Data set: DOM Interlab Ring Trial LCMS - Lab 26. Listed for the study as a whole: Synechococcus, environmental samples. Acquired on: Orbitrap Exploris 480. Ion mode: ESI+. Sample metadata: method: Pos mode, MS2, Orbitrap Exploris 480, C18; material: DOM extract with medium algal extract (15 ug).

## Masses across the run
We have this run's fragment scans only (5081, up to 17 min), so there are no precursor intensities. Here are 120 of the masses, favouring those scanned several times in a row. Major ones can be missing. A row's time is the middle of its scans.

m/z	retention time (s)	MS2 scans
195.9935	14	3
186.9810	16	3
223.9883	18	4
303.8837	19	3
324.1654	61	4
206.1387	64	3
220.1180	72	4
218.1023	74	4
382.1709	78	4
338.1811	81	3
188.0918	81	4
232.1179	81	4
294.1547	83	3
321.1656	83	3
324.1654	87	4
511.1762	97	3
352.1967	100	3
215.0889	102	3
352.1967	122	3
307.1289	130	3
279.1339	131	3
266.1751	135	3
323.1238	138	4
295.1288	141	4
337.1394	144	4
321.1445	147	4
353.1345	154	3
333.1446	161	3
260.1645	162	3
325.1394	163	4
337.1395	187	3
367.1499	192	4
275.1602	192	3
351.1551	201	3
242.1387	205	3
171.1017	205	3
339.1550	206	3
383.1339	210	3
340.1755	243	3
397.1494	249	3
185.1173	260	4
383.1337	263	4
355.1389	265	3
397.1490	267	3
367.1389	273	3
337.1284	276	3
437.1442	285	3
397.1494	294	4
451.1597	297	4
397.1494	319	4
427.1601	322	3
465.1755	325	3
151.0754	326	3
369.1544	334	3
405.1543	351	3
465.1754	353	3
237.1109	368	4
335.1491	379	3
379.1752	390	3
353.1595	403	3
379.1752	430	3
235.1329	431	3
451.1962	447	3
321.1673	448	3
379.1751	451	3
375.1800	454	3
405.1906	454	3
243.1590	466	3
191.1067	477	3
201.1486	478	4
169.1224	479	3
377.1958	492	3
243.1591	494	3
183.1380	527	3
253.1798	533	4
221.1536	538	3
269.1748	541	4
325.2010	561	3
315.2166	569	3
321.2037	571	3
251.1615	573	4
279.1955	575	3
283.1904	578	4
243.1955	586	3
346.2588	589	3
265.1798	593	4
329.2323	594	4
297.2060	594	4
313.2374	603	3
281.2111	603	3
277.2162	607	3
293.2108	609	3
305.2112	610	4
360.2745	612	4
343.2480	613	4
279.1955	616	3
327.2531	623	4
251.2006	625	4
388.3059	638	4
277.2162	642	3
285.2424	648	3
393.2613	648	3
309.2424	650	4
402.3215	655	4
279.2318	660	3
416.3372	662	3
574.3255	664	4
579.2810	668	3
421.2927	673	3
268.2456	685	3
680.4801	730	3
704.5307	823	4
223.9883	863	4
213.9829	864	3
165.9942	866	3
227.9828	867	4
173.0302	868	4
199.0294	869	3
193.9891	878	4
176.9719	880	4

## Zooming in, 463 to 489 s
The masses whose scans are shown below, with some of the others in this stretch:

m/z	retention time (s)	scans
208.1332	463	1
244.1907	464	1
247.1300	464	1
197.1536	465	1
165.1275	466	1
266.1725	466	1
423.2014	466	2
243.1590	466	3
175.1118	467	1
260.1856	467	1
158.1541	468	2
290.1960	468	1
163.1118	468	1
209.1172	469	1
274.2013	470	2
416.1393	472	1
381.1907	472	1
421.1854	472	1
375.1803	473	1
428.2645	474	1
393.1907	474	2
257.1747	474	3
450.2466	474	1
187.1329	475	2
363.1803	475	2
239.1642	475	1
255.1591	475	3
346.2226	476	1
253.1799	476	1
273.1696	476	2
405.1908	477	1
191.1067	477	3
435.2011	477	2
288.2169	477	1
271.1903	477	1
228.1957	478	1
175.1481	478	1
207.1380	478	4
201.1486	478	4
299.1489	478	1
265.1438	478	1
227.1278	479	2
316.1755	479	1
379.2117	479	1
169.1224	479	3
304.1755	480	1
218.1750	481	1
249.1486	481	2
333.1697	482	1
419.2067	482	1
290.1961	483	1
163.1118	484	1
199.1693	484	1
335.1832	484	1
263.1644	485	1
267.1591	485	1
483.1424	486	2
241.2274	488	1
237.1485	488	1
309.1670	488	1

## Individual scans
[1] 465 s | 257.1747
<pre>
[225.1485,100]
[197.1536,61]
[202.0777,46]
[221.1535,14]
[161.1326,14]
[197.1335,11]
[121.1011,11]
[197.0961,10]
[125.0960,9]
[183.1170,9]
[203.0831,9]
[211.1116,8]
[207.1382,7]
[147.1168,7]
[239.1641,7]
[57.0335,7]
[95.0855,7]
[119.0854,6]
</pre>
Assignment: C14H25O4+; most likely C14H24O4 as [M+H]+. No structure assigned. Confidence 0.90.
Annotated peaks: 57.0335 = C3H5O+; 95.0855 = C7H11+; 119.0854 = C9H11+; 121.1011 = C9H13+; 125.0960 = C8H13O+; 147.1168 = C11H15+; 161.1326 = C12H17+; 197.1536 = C12H21O2+ (loss of C2H4O2); 207.1382 = C13H19O2+; 221.1535 = C14H21O2+ (loss of 2 H2O); 225.1485 = C13H21O3+ (loss of CH4O); 239.1641 = C14H23O3+ (loss of H2O)

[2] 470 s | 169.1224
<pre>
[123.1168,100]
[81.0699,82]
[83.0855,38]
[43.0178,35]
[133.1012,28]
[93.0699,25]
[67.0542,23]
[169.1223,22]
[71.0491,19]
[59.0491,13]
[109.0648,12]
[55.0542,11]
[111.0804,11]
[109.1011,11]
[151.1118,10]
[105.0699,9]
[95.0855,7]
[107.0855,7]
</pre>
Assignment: Composition C10H17O2+; not identified further. Confidence 1.00.
Annotated peaks: 43.0178 = C2H3O+; 55.0542 = C4H7+; 59.0491 = C3H7O+; 67.0542 = C5H7+; 71.0491 = C4H7O+ (loss of C6H10O); 81.0699 = C6H9+ (loss of C4H8O2); 83.0855 = C6H11+ (loss of C4H6O2); 93.0699 = C7H9+ (loss of C3H8O2); 95.0855 = C7H11+ (loss of C3H6O2); 105.0699 = C8H9+; 107.0855 = C8H11+ (loss of C2H6O2); 109.0648 = C7H9O+ (loss of C3H8O); 109.1011 = C8H13+ (loss of C2H4O2); 111.0804 = C7H11O+ (loss of C3H6O); 123.1168 = C9H15+ (loss of CH2O2); 133.1012 = C10H13+ (loss of 2 H2O); 151.1118 = C10H15O+ (loss of H2O); 169.1223 = C10H17O2+ (precursor)

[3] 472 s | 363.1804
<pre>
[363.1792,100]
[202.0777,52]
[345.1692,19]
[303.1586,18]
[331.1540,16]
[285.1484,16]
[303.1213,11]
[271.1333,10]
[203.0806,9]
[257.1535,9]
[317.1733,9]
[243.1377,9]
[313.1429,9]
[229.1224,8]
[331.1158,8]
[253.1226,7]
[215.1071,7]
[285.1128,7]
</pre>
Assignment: C20H27O6+; most likely C20H26O6 as [M+H]+. No structure assigned. Confidence 0.87.
Annotated peaks: 215.1071 = C14H15O2+; 229.1224 = C15H17O2+; 243.1377 = C16H19O2+; 253.1226 = C17H17O2+; 257.1535 = C17H21O2+; 271.1333 = C17H19O3+ (loss of C3H8O3); 285.1128 = C17H17O4+; 285.1484 = C18H21O3+ (loss of C2H6O3); 303.1586 = C18H23O4+ (loss of C2H4O2); 313.1429 = C19H21O4+; 331.1540 = C19H23O5+ (loss of CH4O); 345.1692 = C20H25O5+ (loss of H2O); 363.1792 = C20H27O6+ (precursor)

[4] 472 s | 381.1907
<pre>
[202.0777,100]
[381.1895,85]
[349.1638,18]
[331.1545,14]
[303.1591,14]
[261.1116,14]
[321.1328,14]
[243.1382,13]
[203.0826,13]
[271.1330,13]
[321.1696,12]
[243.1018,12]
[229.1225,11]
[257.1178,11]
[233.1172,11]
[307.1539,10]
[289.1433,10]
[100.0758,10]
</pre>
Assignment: C20H29O7+; most likely C20H28O7 as [M+H]+. No structure assigned. Confidence 0.85.
Annotated peaks: 229.1225 = C15H17O2+; 233.1172 = C14H17O3+; 243.1382 = C16H19O2+; 261.1116 = C15H17O4+; 271.1330 = C17H19O3+; 289.1433 = C17H21O4+ (loss of C3H8O3); 303.1591 = C18H23O4+ (loss of C2H6O3); 307.1539 = C17H23O5+ (loss of C3H6O2); 321.1328 = C17H21O6+ (loss of C3H8O); 321.1696 = C18H25O5+ (loss of C2H4O2); 331.1545 = C19H23O5+; 349.1638 = C19H25O6+ (loss of CH4O); 381.1895 = C20H29O7+ (precursor)

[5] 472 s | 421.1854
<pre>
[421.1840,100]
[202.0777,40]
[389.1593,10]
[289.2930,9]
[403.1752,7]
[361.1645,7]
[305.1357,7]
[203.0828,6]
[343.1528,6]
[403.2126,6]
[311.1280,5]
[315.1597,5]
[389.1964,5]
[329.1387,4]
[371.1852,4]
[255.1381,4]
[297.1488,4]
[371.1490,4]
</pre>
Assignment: Best ion formula, uncertain: C22H29O8+. Confidence 0.72.
Annotated peaks: 255.1381 = C17H19O2+; 297.1488 = C19H21O3+; 311.1280 = C19H19O4+; 315.1597 = C19H23O4+; 329.1387 = C19H21O5+ (loss of C3H8O3); 361.1645 = C20H25O6+ (loss of C2H4O2); 371.1490 = C21H23O6+; 389.1593 = C21H25O7+ (loss of CH4O); 403.1752 = C22H27O7+ (loss of H2O); 421.1840 = C22H29O8+ (precursor)

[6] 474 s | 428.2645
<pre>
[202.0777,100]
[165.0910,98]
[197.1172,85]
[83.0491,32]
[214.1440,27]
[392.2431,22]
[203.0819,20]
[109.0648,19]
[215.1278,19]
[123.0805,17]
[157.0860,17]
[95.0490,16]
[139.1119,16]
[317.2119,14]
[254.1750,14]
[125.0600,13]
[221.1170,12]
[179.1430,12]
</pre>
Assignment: C22H38NO7+; most likely C22H37NO7 as [M+H]+. No structure assigned. Confidence 0.86.
Annotated peaks: 83.0491 = C5H7O+; 95.0490 = C6H7O+; 109.0648 = C7H9O+; 123.0805 = C8H11O+; 125.0600 = C7H9O2+; 139.1119 = C9H15O+; 157.0860 = C8H13O3+; 165.0910 = C10H13O2+; 179.1430 = C12H19O+; 197.1172 = C11H17O3+; 214.1440 = C11H20NO3+; 215.1278 = C11H19O4+; 221.1170 = C13H17O3+; 254.1750 = C14H24NO3+; 317.2119 = C20H29O3+; 392.2431 = C22H34NO5+ (loss of 2 H2O)

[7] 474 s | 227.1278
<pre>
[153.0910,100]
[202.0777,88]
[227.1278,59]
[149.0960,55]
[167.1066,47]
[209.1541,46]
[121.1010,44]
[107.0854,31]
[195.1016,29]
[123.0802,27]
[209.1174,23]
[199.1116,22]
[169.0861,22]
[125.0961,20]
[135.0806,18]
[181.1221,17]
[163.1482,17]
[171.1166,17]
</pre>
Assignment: C12H19O4+; most likely C12H18O4 as [M+H]+. No structure assigned. Confidence 0.86.
Annotated peaks: 107.0854 = C8H11+; 121.1010 = C9H13+; 123.0802 = C8H11O+; 125.0961 = C8H13O+; 135.0806 = C9H11O+ (loss of C3H8O3); 149.0960 = C10H13O+ (loss of C2H6O3); 153.0910 = C9H13O2+ (loss of C3H6O2); 167.1066 = C10H15O2+ (loss of C2H4O2); 169.0861 = C9H13O3+ (loss of C3H6O); 181.1221 = C11H17O2+ (loss of CH2O2); 195.1016 = C11H15O3+ (loss of CH4O); 209.1174 = C12H17O3+ (loss of H2O); 227.1278 = C12H19O4+ (precursor)

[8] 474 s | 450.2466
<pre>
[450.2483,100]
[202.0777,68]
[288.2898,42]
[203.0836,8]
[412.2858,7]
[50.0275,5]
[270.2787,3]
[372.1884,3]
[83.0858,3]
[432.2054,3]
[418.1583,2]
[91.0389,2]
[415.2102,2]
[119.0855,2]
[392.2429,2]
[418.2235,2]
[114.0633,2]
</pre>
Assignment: Comes out with scan 6, and the two masses fit one molecule, C22H37NO7, as [M+H]+ there and [M+Na]+ here. The ion is then C22H37NNaO7+.

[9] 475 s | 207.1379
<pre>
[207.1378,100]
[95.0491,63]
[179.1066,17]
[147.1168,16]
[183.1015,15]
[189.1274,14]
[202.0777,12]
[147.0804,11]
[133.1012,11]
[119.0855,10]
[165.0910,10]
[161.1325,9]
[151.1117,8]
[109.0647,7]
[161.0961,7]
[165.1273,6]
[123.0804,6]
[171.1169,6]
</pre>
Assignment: Composition C13H19O2+; not identified further. Confidence 1.00.
Annotated peaks: 95.0491 = C6H7O+; 109.0647 = C7H9O+ (loss of C6H10O); 119.0855 = C9H11+ (loss of C4H8O2); 123.0804 = C8H11O+ (loss of C5H8O); 133.1012 = C10H13+ (loss of C3H6O2); 147.0804 = C10H11O+ (loss of C3H8O); 147.1168 = C11H15+ (loss of C2H4O2); 151.1117 = C10H15O+ (loss of C3H4O); 161.0961 = C11H13O+ (loss of C2H6O); 161.1325 = C12H17+ (loss of CH2O2); 165.0910 = C10H13O2+ (loss of C3H6); 165.1273 = C11H17O+ (loss of C2H2O); 171.1169 = C13H15+ (loss of 2 H2O); 179.1066 = C11H15O2+ (loss of C2H4); 189.1274 = C13H17O+ (loss of H2O); 207.1378 = C13H19O2+ (precursor)

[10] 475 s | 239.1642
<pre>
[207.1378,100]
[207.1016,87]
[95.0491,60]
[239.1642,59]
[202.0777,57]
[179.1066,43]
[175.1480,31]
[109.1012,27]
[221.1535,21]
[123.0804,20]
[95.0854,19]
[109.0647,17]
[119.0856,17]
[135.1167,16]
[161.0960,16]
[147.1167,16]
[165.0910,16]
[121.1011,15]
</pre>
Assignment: C14H23O3+; most likely C14H22O3 as [M+H]+. No structure assigned. Confidence 0.85.
Annotated peaks: 95.0491 = C6H7O+; 95.0854 = C7H11+; 109.0647 = C7H9O+; 109.1012 = C8H13+; 119.0856 = C9H11+; 121.1011 = C9H13+; 123.0804 = C8H11O+; 135.1167 = C10H15+; 147.1167 = C11H15+ (loss of C3H8O3); 161.0960 = C11H13O+; 165.0910 = C10H13O2+ (loss of C4H10O); 175.1480 = C13H19+ (loss of CH2O2 + H2O); 179.1066 = C11H15O2+ (loss of C3H8O); 207.1378 = C13H19O2+ (loss of CH4O); 221.1535 = C14H21O2+ (loss of H2O); 239.1642 = C14H23O3+ (precursor)

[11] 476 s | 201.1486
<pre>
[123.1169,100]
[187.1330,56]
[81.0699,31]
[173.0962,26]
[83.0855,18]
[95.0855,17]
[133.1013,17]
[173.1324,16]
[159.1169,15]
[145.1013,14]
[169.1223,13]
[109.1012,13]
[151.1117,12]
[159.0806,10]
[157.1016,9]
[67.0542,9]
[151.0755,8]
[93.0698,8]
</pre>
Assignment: C11H21O3+; most likely C11H20O3 as [M+H]+. No structure assigned. Confidence 0.90.
Annotated peaks: 67.0542 = C5H7+; 81.0699 = C6H9+; 83.0855 = C6H11+; 93.0698 = C7H9+; 95.0855 = C7H11+; 109.1012 = C8H13+ (loss of C3H8O3); 123.1169 = C9H15+ (loss of C2H6O3); 133.1013 = C10H13+; 151.1117 = C10H15O+; 169.1223 = C10H17O2+ (loss of CH4O); 187.1330 = C10H19O3+ (loss of CH2)

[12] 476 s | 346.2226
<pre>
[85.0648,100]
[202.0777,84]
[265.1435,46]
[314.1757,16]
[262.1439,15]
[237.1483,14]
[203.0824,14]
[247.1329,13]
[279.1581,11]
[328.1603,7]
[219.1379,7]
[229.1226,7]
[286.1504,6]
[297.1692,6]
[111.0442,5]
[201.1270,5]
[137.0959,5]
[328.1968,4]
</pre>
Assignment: Best ion formula, uncertain: C17H32NO6+. This spectrum alone may not be enough to confirm it. Confidence 0.66.
Annotated peaks: 85.0648 = C5H9O+; 111.0442 = C6H7O2+; 137.0959 = C9H13O+; 201.1270 = C14H17O+; 219.1379 = C14H19O2+; 229.1226 = C15H17O2+; 237.1483 = C14H21O3+; 247.1329 = C15H19O3+; 262.1439 = C15H20NO3+; 265.1435 = C15H21O4+; 279.1581 = C16H23O4+; 297.1692 = C16H25O5+

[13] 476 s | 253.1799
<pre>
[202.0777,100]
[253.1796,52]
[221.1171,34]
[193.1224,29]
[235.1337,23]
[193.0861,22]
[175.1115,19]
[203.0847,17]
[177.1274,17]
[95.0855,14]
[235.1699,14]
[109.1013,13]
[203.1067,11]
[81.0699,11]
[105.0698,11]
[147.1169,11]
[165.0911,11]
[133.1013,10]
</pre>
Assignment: C15H25O3+; most likely C15H24O3 as [M+H]+. No structure assigned.

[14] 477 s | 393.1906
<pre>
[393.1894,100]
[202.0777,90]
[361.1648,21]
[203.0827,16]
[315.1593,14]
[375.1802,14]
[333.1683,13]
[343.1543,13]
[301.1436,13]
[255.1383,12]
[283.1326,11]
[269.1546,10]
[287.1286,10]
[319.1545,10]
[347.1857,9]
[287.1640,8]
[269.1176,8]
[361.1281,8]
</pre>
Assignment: Composition C21H29O7+; not identified further. Confidence 0.99.
Annotated peaks: 255.1383 = C17H19O2+; 283.1326 = C18H19O3+; 287.1286 = C17H19O4+; 287.1640 = C18H23O3+; 301.1436 = C18H21O4+ (loss of C3H8O3); 315.1593 = C19H23O4+ (loss of C2H6O3); 319.1545 = C18H23O5+ (loss of C3H6O2); 343.1543 = C20H23O5+; 347.1857 = C20H27O5+ (loss of CH2O2); 361.1648 = C20H25O6+ (loss of CH4O); 375.1802 = C21H27O6+ (loss of H2O); 393.1894 = C21H29O7+ (precursor)

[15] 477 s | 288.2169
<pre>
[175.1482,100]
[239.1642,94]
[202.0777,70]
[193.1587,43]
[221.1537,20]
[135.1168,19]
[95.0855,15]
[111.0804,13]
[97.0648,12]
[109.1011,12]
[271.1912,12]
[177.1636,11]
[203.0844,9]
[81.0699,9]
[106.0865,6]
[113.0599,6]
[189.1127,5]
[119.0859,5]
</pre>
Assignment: C15H30NO4+; most likely C15H26O4 as [M+NH4]+. No structure assigned. Confidence 0.99.
Annotated peaks: 81.0699 = C6H9+; 95.0855 = C7H11+; 97.0648 = C6H9O+; 109.1011 = C8H13+; 111.0804 = C7H11O+; 113.0599 = C6H9O2+; 119.0859 = C9H11+; 135.1168 = C10H15+; 175.1482 = C13H19+; 177.1636 = C13H21+; 189.1127 = C9H17O4+ (loss of C6H13N); 193.1587 = C13H21O+; 221.1537 = C14H21O2+; 239.1642 = C14H23O3+; 271.1912 = C15H27O4+ (loss of NH3)

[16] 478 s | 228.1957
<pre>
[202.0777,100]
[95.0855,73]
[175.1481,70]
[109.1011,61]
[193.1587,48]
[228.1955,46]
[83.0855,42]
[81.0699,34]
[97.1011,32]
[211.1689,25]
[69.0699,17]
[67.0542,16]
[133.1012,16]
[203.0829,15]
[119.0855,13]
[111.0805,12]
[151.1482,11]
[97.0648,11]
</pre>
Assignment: Composition C13H26NO2+; not identified further. Confidence 1.00.
Annotated peaks: 67.0542 = C5H7+; 69.0699 = C5H9+; 81.0699 = C6H9+; 83.0855 = C6H11+; 95.0855 = C7H11+; 97.0648 = C6H9O+; 97.1011 = C7H13+; 109.1011 = C8H13+; 111.0805 = C7H11O+; 119.0855 = C9H11+; 133.1012 = C10H13+; 151.1482 = C11H19+ (loss of C2H7NO2); 175.1481 = C13H19+ (loss of 2 H2O + NH3); 193.1587 = C13H21O+ (loss of H2O + NH3); 211.1689 = C13H23O2+ (loss of NH3); 228.1955 = C13H26NO2+ (precursor)

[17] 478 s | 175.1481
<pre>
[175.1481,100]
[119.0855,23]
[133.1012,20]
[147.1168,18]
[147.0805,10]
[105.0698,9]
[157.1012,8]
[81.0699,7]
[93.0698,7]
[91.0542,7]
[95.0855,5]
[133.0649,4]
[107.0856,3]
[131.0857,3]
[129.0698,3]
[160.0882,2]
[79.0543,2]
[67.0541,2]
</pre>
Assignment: Composition C13H19+; not identified further. Confidence 0.99.
Annotated peaks: 67.0541 = C5H7+; 79.0543 = C6H7+ (loss of C7H12); 81.0699 = C6H9+ (loss of C7H10); 91.0542 = C7H7+ (loss of C6H12); 93.0698 = C7H9+ (loss of C6H10); 95.0855 = C7H11+ (loss of C6H8); 105.0698 = C8H9+ (loss of C5H10); 107.0856 = C8H11+ (loss of C5H8); 119.0855 = C9H11+ (loss of C4H8); 131.0857 = C10H11+ (loss of C3H8); 133.1012 = C10H13+ (loss of C3H6); 147.1168 = C11H15+ (loss of C2H4); 175.1481 = C13H19+ (precursor)

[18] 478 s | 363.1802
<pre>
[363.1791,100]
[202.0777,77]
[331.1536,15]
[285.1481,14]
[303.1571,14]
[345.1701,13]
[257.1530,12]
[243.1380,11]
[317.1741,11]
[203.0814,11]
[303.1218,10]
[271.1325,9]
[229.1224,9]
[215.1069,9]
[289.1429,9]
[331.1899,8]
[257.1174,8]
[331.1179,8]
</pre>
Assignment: C20H27O6+; most likely C20H26O6 as [M+H]+. No structure assigned. Confidence 0.86.
Annotated peaks: 215.1069 = C14H15O2+; 229.1224 = C15H17O2+; 243.1380 = C16H19O2+; 257.1174 = C16H17O3+; 257.1530 = C17H21O2+; 271.1325 = C17H19O3+ (loss of C3H8O3); 285.1481 = C18H21O3+ (loss of C2H6O3); 289.1429 = C17H21O4+ (loss of C3H6O2); 303.1218 = C17H19O5+ (loss of C3H8O); 317.1741 = C19H25O4+ (loss of CH2O2); 331.1536 = C19H23O5+ (loss of CH4O); 345.1701 = C20H25O5+ (loss of H2O); 363.1791 = C20H27O6+ (precursor)

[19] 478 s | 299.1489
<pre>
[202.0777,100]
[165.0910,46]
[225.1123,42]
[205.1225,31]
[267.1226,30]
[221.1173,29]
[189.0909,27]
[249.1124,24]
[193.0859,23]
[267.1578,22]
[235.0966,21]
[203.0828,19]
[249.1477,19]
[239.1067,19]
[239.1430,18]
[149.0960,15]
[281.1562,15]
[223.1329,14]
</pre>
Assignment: Neutral losses: CH4O to 267.1226. Low-mass fragments fit 165.0910 C10H13O2+, 149.0960 C10H13O+. Formula: undetermined. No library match.

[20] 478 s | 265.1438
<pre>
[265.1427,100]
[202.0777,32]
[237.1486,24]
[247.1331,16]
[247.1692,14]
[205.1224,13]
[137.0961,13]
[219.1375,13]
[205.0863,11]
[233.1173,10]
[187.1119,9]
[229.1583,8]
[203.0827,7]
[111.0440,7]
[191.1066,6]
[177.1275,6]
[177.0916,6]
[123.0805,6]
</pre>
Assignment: C15H21O4+; most likely C15H20O4 as [M+H]+. No structure assigned. Confidence 0.86.
Annotated peaks: 111.0440 = C6H7O2+; 123.0805 = C8H11O+; 137.0961 = C9H13O+; 177.0916 = C11H13O2+ (loss of C4H8O2); 177.1275 = C12H17O+ (loss of C3H4O3); 187.1119 = C13H15O+ (loss of C2H6O3); 191.1066 = C12H15O2+ (loss of C3H6O2); 205.0863 = C12H13O3+ (loss of C3H8O); 205.1224 = C13H17O2+ (loss of C2H4O2); 219.1375 = C14H19O2+ (loss of CH2O2); 233.1173 = C14H17O3+ (loss of CH4O); 237.1486 = C14H21O3+ (loss of CO); 247.1331 = C15H19O3+ (loss of H2O); 265.1427 = C15H21O4+ (precursor)

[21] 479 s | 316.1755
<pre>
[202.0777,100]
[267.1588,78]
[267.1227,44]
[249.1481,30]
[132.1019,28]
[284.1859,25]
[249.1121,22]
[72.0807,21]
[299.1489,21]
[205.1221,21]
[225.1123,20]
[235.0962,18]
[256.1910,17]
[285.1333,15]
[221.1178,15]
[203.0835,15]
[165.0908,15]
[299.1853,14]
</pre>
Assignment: Best ion formula, uncertain: C15H26NO6+. Confidence 0.57.
Annotated peaks: 72.0807 = C4H10N+; 132.1019 = C6H14NO2+; 165.0908 = C10H13O2+; 205.1221 = C13H17O2+; 221.1178 = C13H17O3+; 225.1123 = C12H17O4+ (loss of C3H9NO2); 235.0962 = C13H15O4+; 249.1121 = C14H17O4+; 267.1227 = C14H19O5+; 285.1333 = C14H21O6+ (loss of CH5N); 299.1489 = C15H23O6+ (loss of NH3)

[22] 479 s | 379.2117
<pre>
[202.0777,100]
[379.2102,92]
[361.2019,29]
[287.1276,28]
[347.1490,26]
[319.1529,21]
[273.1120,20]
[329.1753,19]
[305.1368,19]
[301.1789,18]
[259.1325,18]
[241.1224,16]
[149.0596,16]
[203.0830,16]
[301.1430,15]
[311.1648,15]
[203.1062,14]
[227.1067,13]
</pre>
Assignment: Best ion formula, uncertain: C21H31O6+. Confidence 0.64.
Annotated peaks: 149.0596 = C9H9O2+; 203.1062 = C13H15O2+; 259.1325 = C16H19O3+; 301.1430 = C18H21O4+; 301.1789 = C19H25O3+ (loss of C2H6O3); 311.1648 = C20H23O3+; 329.1753 = C20H25O4+; 361.2019 = C21H29O5+ (loss of H2O); 379.2102 = C21H31O6+ (precursor)

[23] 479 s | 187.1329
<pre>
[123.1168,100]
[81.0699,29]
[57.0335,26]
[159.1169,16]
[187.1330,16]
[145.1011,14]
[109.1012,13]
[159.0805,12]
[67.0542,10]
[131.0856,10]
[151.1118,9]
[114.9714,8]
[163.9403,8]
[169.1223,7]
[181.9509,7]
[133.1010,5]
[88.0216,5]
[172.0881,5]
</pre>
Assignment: C10H19O3+; most likely C10H18O3 as [M+H]+. No structure assigned. Confidence 0.92.
Annotated peaks: 57.0335 = C3H5O+; 67.0542 = C5H7+; 81.0699 = C6H9+; 109.1012 = C8H13+ (loss of C2H6O3); 123.1168 = C9H15+ (loss of CH2O2 + H2O); 133.1010 = C10H13+ (loss of 3 H2O); 151.1118 = C10H15O+ (loss of 2 H2O); 169.1223 = C10H17O2+ (loss of H2O); 187.1330 = C10H19O3+ (precursor)

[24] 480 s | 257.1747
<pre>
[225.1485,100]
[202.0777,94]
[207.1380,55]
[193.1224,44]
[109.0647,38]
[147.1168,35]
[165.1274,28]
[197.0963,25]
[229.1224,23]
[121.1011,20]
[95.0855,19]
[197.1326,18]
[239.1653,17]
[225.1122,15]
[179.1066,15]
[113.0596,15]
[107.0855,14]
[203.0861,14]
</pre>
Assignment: C14H25O4+; most likely C14H24O4 as [M+H]+. No structure assigned. Confidence 0.84.
Annotated peaks: 95.0855 = C7H11+; 107.0855 = C8H11+; 109.0647 = C7H9O+; 113.0596 = C6H9O2+; 121.1011 = C9H13+; 147.1168 = C11H15+; 165.1274 = C11H17O+ (loss of C3H8O3); 179.1066 = C11H15O2+; 193.1224 = C12H17O2+; 207.1380 = C13H19O2+; 225.1485 = C13H21O3+ (loss of CH4O)

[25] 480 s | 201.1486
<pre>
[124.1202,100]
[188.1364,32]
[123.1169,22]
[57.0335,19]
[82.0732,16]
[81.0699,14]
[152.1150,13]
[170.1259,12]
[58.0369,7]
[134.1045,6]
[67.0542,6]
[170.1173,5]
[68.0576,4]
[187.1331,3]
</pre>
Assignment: Composition C11H21O3+; not identified further. This scan alone may not settle the call. Much of the strong signal is not assigned to this ion.

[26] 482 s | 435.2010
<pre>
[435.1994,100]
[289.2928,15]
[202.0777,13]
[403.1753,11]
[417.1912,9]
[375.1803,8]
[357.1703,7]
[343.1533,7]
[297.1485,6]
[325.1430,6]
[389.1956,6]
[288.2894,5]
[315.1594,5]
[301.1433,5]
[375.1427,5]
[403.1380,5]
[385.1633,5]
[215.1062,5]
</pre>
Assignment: Best ion formula, uncertain: C23H31O8+. Confidence 0.85.
Annotated peaks: 215.1062 = C14H15O2+; 297.1485 = C19H21O3+; 301.1433 = C18H21O4+; 315.1594 = C19H23O4+; 325.1430 = C20H21O4+; 343.1533 = C20H23O5+ (loss of C3H8O3); 357.1703 = C21H25O5+ (loss of C2H6O3); 375.1427 = C20H23O7+ (loss of C3H8O); 375.1803 = C21H27O6+ (loss of C2H4O2); 389.1956 = C22H29O6+ (loss of CH2O2); 403.1753 = C22H27O7+ (loss of CH4O); 417.1912 = C23H29O7+ (loss of H2O); 435.1994 = C23H31O8+ (precursor)

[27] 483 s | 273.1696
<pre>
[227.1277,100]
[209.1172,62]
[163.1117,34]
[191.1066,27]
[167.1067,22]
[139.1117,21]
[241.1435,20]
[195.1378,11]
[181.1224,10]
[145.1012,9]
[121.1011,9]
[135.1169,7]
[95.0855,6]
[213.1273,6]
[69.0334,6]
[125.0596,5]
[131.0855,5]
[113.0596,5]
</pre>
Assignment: C14H25O5+; most likely C14H24O5 as [M+H]+. No structure assigned. Confidence 0.99.
Annotated peaks: 69.0334 = C4H5O+; 95.0855 = C7H11+; 113.0596 = C6H9O2+; 121.1011 = C9H13+; 125.0596 = C7H9O2+; 131.0855 = C10H11+; 135.1169 = C10H15+; 139.1117 = C9H15O+; 145.1012 = C11H13+; 163.1117 = C11H15O+; 167.1067 = C10H15O2+; 181.1224 = C11H17O2+ (loss of C3H8O3); 191.1066 = C12H15O2+; 195.1378 = C12H19O2+ (loss of C2H6O3); 209.1172 = C12H17O3+; 227.1277 = C12H19O4+ (loss of C2H6O); 241.1435 = C13H21O4+ (loss of CH4O)

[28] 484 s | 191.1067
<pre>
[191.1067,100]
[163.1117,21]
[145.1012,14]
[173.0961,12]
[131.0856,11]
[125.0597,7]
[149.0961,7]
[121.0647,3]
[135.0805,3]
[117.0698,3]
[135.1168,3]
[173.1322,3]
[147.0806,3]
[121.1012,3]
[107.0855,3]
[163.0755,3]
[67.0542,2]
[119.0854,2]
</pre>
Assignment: Composition C12H15O2+; not identified further. Confidence 1.00.
Annotated peaks: 67.0542 = C5H7+; 107.0855 = C8H11+ (loss of C4H4O2); 117.0698 = C9H9+ (loss of C3H6O2); 119.0854 = C9H11+ (loss of C3H4O2); 121.0647 = C8H9O+ (loss of C4H6O); 121.1012 = C9H13+ (loss of C3H2O2); 125.0597 = C7H9O2+ (loss of C5H6); 131.0856 = C10H11+ (loss of C2H4O2); 135.0805 = C9H11O+ (loss of C3H4O); 135.1168 = C10H15+ (loss of C2O2); 145.1012 = C11H13+ (loss of CH2O2); 147.0806 = C10H11O+ (loss of C2H4O); 149.0961 = C10H13O+ (loss of C2H2O); 163.0755 = C10H11O2+ (loss of C2H4); 163.1117 = C11H15O+ (loss of CO); 173.0961 = C12H13O+ (loss of H2O); 191.1067 = C12H15O2+ (precursor)

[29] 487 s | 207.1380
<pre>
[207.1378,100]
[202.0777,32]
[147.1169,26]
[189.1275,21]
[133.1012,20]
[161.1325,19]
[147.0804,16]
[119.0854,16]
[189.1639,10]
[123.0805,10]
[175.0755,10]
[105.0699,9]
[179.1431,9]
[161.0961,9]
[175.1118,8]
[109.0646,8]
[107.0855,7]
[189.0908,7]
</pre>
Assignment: Composition C13H19O2+; not identified further. Confidence 0.99.
Annotated peaks: 105.0699 = C8H9+; 107.0855 = C8H11+; 109.0646 = C7H9O+ (loss of C6H10O); 119.0854 = C9H11+ (loss of C4H8O2); 123.0805 = C8H11O+ (loss of C5H8O); 133.1012 = C10H13+ (loss of C3H6O2); 147.0804 = C10H11O+ (loss of C3H8O); 147.1169 = C11H15+ (loss of C2H4O2); 161.0961 = C11H13O+ (loss of C2H6O); 161.1325 = C12H17+ (loss of CH2O2); 175.1118 = C12H15O+ (loss of CH4O); 179.1431 = C12H19O+ (loss of CO); 189.1275 = C13H17O+ (loss of H2O); 207.1378 = C13H19O2+ (precursor)

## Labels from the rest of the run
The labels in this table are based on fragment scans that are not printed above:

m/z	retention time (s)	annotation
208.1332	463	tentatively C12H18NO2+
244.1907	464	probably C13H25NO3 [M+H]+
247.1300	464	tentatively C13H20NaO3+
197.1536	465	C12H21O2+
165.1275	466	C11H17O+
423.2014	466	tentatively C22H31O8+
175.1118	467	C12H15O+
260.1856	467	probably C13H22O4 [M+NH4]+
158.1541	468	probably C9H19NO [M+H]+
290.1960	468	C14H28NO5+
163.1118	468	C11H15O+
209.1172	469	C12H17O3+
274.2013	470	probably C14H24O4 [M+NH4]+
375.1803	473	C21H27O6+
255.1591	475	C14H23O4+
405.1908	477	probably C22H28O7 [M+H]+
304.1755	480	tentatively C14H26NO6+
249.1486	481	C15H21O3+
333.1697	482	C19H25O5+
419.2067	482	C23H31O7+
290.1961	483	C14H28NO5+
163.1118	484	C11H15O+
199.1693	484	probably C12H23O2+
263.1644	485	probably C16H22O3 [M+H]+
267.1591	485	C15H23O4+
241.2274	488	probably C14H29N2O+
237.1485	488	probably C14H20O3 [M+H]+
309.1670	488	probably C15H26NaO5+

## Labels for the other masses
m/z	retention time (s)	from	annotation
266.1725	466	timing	probably [M+Na]+ of the molecule that gives 244.1907 (C13H25NO3)
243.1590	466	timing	probably [M+H]+ of the molecule that gives 260.1856 (C13H22O4)
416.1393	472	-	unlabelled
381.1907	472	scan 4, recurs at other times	probably C20H28O7 [M+H]+ (perhaps background, or a peak's tail)
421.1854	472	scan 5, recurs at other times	tentatively C22H29O8+ (perhaps background, or a peak's tail)
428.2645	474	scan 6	probably C22H37NO7 [M+H]+
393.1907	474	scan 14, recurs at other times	C21H29O7+ (perhaps background, or a peak's tail)
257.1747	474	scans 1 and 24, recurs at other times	probably C14H24O4 [M+H]+ (perhaps background, or a peak's tail)
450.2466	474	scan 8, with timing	probably [M+Na]+ of the molecule that gives 428.2645 (C22H37NO7)
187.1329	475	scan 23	probably C10H18O3 [M+H]+
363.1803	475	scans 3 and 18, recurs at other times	probably C20H26O6 [M+H]+ (perhaps background, or a peak's tail)
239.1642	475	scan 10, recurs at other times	probably C14H22O3 [M+H]+ (perhaps background, or a peak's tail)
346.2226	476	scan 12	tentatively C17H32NO6+
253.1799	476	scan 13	probably C15H24O3 [M+H]+
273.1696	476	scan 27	probably C14H24O5 [M+H]+
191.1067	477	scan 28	C12H15O2+
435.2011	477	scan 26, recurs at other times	tentatively C23H31O8+ (perhaps background, or a peak's tail)
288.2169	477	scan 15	probably C15H26O4 [M+NH4]+
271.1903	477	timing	probably [M+H]+ of the molecule that gives 288.2169 (C15H26O4)
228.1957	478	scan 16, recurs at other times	C13H26NO2+ (perhaps background, or a peak's tail)
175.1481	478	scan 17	C13H19+
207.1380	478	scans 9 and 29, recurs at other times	C13H19O2+ (perhaps background, or a peak's tail)
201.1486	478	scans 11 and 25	probably C11H20O3 [M+H]+
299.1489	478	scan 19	unlabelled
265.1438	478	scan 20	probably C15H20O4 [M+H]+
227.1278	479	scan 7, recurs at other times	probably C12H18O4 [M+H]+ (perhaps background, or a peak's tail)
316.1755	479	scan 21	tentatively C15H26NO6+
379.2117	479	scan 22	tentatively C21H31O6+
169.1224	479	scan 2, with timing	probably [M+H-H2O]+ of the molecule that gives 187.1329 (C10H18O3)
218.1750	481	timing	probably [M+NH4]+ of the molecule that gives 201.1486 (C11H20O3)
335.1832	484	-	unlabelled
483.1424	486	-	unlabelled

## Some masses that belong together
- At 464 s, 2 masses probably come from one molecule, C13H25NO3: 244.1907 [M+H]+ and 266.1725 [M+Na]+.
- At 467 s, 2 masses probably come from one molecule, C13H22O4: 260.1856 [M+NH4]+ and 243.1590 [M+H]+.
- At 474 s, 2 masses probably come from one molecule, C22H37NO7: 428.2645 [M+H]+ and 450.2466 [M+Na]+.
- At 475 s, 2 masses probably come from one molecule, C10H18O3: 187.1329 [M+H]+ and 169.1224 [M+H-H2O]+.
- At 477 s, 2 masses probably come from one molecule, C15H26O4: 288.2169 [M+NH4]+ and 271.1903 [M+H]+.
- At 478 s, 2 masses probably come from one molecule, C11H20O3: 201.1486 [M+H]+ and 218.1750 [M+NH4]+.